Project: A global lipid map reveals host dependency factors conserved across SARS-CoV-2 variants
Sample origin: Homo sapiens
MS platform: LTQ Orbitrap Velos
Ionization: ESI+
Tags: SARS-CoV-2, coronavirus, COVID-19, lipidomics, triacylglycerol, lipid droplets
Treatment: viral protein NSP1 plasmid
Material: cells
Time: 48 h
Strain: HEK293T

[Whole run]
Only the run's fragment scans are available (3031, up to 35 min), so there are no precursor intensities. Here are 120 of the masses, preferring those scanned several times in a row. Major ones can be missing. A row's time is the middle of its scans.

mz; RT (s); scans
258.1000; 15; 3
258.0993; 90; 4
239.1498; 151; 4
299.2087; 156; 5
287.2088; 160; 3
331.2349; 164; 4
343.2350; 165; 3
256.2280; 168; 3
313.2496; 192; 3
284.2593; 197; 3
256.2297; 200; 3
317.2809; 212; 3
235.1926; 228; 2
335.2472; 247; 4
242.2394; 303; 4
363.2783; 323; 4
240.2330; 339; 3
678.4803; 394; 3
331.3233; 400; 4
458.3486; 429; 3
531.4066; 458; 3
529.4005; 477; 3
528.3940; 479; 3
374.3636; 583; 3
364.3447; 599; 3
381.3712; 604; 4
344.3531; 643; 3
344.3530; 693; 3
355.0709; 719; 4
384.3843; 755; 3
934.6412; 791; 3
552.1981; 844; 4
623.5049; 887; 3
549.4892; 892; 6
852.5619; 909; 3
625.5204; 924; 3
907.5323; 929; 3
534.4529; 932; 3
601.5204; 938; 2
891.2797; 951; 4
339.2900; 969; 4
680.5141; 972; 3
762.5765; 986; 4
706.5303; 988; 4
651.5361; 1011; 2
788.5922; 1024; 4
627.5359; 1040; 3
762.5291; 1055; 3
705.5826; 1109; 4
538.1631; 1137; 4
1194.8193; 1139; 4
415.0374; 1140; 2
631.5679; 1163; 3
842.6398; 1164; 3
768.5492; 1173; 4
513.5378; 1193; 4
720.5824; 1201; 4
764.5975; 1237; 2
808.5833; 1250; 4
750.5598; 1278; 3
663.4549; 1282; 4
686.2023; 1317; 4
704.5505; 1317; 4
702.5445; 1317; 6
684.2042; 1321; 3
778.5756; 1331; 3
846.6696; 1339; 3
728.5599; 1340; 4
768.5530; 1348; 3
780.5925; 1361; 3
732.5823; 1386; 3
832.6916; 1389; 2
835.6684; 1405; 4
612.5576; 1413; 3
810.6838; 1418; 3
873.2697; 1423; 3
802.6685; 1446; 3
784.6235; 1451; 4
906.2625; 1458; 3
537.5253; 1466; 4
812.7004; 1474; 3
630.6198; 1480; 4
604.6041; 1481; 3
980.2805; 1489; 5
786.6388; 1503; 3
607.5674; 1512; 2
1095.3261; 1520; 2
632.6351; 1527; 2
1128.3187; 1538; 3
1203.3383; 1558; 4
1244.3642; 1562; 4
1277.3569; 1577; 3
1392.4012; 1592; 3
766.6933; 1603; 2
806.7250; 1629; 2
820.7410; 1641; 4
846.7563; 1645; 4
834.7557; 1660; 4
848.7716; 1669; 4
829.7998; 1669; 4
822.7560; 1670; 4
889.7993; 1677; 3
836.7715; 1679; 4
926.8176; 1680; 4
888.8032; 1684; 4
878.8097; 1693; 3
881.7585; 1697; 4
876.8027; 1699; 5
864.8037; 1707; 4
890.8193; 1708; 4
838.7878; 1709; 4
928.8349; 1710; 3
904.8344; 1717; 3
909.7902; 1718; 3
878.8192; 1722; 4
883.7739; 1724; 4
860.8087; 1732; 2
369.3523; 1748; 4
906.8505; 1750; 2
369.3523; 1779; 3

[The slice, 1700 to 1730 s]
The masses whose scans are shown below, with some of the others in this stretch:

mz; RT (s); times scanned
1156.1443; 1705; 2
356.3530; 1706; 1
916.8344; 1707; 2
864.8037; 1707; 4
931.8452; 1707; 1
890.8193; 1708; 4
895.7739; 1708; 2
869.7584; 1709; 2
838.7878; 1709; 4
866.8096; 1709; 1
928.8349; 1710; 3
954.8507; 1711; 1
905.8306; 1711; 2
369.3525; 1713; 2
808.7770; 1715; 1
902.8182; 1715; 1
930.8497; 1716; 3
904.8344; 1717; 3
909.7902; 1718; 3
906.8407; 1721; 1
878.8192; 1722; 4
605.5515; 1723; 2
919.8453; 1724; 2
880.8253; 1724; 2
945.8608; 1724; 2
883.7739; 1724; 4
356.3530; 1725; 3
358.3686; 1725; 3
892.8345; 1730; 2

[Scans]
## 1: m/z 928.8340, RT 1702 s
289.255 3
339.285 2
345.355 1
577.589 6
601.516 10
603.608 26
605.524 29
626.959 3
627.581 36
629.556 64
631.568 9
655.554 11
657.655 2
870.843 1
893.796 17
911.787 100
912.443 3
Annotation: Precursor loses H2O + NH3 to 893.796. Composition C59H110NO6+; not identified further.

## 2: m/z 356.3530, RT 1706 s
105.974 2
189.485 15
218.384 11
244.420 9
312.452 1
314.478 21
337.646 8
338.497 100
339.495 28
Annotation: Composition C22H46NO2+; not identified further. This scan alone may not settle the call. Some main peaks are unassigned, so the spectrum may be mixed.

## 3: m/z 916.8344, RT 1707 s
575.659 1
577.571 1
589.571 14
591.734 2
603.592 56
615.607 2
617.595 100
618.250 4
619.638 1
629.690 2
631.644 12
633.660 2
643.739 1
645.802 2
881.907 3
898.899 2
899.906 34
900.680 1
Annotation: Best ion formula, uncertain: C58H110NO6+.

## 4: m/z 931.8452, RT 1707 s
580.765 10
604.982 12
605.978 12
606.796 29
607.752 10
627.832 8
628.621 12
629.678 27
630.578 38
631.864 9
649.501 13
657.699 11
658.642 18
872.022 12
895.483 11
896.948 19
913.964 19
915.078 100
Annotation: Best ion formula, uncertain: C58H111N2O6+. This ion alone may not settle the call.

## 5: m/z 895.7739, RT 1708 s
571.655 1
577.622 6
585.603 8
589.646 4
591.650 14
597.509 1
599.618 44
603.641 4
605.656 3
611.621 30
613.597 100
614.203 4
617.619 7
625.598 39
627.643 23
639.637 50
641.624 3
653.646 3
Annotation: Composition C56H104NaO6+; not identified further. This scan alone may not settle the call.

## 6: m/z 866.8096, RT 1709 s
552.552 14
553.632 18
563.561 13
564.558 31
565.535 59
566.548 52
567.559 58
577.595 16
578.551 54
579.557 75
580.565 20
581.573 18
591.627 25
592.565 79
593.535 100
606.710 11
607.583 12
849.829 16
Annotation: Best ion formula, uncertain: C54H106NO6+. The selected precursor is its M+2 isotope peak.

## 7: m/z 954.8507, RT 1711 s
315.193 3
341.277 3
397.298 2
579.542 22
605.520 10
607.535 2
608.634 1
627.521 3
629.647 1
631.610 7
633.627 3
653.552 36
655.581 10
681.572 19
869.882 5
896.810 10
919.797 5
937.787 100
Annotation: Assigned ions: 896.810 C58H106NO5+, 653.552 C43H73O4+. Composition C61H112NO6+; not identified further. Some main peaks are unassigned, so the spectrum may be mixed.

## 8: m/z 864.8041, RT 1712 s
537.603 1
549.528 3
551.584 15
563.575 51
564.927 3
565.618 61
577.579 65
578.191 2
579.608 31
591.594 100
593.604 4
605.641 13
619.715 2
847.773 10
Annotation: Composition C54H106NO6+; not identified further.

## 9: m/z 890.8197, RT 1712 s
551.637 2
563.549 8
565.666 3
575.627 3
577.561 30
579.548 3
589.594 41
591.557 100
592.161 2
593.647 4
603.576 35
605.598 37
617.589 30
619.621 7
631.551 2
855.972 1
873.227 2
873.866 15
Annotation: Best ion formula, uncertain: C56H108NO6+.

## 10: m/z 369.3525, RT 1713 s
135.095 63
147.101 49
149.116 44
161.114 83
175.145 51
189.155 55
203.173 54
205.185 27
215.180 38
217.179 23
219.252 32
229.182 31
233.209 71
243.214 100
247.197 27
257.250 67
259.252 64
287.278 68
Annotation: Composition C27H45+; not identified further. This scan alone may not settle the call. Some main peaks are unassigned, so the spectrum may be mixed.

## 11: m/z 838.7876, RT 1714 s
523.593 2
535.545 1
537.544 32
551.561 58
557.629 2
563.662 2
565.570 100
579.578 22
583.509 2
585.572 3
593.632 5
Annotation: Best ion formula, uncertain: C52H104NO6+. This scan alone may not settle the call.

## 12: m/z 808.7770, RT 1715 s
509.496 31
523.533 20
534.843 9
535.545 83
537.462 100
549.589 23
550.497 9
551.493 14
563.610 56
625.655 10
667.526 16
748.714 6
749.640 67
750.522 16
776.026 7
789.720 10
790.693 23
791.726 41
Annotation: Best ion formula, uncertain: C51H102NO5+.

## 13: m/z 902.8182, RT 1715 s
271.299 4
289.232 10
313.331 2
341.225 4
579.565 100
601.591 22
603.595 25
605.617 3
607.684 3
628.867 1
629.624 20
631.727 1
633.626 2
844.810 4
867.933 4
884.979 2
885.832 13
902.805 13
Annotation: Assigned product ions: 629.624 C43H81O2+, 601.591 C41H77O2+. Composition C57H108NO6+; not identified further. Some main peaks are unassigned, so the spectrum may be mixed.

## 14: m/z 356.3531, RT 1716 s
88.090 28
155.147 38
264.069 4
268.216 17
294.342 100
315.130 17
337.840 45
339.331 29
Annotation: Composition C22H46NO2+; not identified further. Some main peaks are unassigned, so the spectrum may be mixed.

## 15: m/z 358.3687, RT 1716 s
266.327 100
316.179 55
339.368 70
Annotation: Composition C22H48NO2+; not identified further.

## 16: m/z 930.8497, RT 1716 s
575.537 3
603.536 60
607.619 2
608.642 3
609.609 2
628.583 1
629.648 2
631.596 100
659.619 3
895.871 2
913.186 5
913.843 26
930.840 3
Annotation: Composition C59H112NO6+; not identified further.

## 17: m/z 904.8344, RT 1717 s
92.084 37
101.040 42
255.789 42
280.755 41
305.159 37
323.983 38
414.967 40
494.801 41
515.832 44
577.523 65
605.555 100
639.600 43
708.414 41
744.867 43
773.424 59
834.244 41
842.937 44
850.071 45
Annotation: Composition C57H110NO6+; not identified further.

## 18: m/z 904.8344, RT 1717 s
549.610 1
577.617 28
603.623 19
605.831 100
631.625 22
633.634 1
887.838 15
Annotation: Best ion formula, uncertain: C57H110NO6+.

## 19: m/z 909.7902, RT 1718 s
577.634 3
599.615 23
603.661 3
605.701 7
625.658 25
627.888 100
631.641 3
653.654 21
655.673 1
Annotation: Composition C57H106NaO6+; not identified further. This scan alone may not settle the call.

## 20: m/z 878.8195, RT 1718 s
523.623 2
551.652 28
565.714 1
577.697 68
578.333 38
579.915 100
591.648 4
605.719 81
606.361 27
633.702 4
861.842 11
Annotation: Best ion formula, uncertain: C55H108NO6+.

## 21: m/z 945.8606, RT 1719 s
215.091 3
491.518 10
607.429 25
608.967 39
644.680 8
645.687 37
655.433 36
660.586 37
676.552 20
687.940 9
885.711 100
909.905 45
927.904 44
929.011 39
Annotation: Best ion formula, uncertain: C59H113N2O6+. This ion alone may not settle the call. Some main peaks are unassigned, so the spectrum may be mixed.

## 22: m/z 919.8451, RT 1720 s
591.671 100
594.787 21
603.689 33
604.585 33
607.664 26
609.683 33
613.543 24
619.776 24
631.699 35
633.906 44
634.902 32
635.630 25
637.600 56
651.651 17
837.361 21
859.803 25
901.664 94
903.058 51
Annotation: Best ion formula, uncertain: C57H111N2O6+. This ion alone may not settle the call.

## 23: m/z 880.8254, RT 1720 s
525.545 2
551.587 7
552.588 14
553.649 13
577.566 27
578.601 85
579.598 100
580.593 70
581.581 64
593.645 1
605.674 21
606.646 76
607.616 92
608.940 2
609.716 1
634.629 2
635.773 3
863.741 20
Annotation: Best ion formula, uncertain: C55H108NO6+. The selected precursor is its M+2 isotope peak.

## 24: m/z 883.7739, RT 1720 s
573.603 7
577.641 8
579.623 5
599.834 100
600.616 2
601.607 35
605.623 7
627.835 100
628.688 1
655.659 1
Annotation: Composition C55H104NaO6+; not identified further. This scan alone may not settle the call. Some main peaks are unassigned, so the spectrum may be mixed.

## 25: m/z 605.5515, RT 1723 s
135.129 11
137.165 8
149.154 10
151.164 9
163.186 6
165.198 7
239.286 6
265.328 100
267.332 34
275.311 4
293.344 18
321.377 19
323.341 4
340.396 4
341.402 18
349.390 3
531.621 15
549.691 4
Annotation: Composition C39H73O4+; not identified further. This scan alone may not settle the call. Some main peaks are unassigned, so the spectrum may be mixed.

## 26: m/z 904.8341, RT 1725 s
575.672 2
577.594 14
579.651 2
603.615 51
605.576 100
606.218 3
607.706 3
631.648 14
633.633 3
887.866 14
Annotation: Composition C57H110NO6+; not identified further. (p = 0.98) Class: Glycerolipids. This scan alone may not settle the call.

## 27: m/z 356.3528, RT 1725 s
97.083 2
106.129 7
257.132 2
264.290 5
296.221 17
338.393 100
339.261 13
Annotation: Composition C22H46NO2+; not identified further. Some main peaks are unassigned, so the spectrum may be mixed.

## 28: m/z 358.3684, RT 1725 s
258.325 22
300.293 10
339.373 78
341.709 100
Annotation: Composition C22H48NO2+; not identified further. Some main peaks are unassigned, so the spectrum may be mixed.

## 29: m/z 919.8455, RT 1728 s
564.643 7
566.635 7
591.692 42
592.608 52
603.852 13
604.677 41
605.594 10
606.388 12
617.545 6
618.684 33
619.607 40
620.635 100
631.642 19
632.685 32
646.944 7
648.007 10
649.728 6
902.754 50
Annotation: Best ion formula, uncertain: C57H111N2O6+. This ion alone may not settle the call.

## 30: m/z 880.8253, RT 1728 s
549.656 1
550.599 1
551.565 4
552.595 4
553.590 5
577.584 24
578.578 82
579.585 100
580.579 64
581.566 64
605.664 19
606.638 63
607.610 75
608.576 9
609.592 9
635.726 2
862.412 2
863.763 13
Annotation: Best ion formula, uncertain: C55H108NO6+. The selected precursor is its M+2 isotope peak.

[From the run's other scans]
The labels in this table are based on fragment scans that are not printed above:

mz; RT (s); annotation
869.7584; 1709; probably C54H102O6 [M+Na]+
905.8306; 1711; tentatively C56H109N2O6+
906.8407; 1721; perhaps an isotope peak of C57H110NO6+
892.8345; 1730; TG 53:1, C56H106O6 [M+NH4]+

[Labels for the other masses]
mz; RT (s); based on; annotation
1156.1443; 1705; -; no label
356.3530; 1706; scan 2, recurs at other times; probably C22H46NO2+ (the spectrum may be mixed) (perhaps background, or a peak's tail)
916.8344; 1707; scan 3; tentatively C58H110NO6+
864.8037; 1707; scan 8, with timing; probably [M+NH4]+ of the molecule that gives 869.7584 (C54H102O6)
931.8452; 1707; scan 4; tentatively C58H111N2O6+
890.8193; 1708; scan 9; tentatively C56H108NO6+
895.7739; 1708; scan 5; probably C56H104NaO6+
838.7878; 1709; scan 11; tentatively C52H104NO6+
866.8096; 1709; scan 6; perhaps an isotope peak of C54H106NO6+
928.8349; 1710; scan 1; probably C59H110NO6+
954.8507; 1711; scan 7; probably C61H112NO6+ (the spectrum may be mixed)
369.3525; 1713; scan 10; probably C27H45+ (the spectrum may be mixed)
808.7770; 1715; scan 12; tentatively C51H102NO5+
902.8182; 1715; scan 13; probably C57H108NO6+ (the spectrum may be mixed)
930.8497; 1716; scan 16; probably C59H112NO6+
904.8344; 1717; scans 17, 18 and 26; probably C57H110NO6+
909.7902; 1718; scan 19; probably C57H106NaO6+
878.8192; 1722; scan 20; tentatively C55H108NO6+
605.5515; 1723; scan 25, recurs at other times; probably C39H73O4+ (the spectrum may be mixed) (perhaps background, or a peak's tail)
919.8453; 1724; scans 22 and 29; tentatively C57H111N2O6+
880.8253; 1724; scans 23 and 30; perhaps an isotope peak of C55H108NO6+
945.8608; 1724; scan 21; tentatively C59H113N2O6+ (the spectrum may be mixed)
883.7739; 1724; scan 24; probably C55H104NaO6+ (the spectrum may be mixed)
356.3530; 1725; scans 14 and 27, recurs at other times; probably C22H46NO2+ (the spectrum may be mixed) (perhaps background, or a peak's tail)
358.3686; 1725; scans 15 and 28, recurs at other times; probably C22H48NO2+ (perhaps background, or a peak's tail)

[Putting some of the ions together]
- At 1709 s, 2 masses probably come from one molecule, C54H102O6: 869.7584 [M+Na]+ and 864.8037 [M+NH4]+.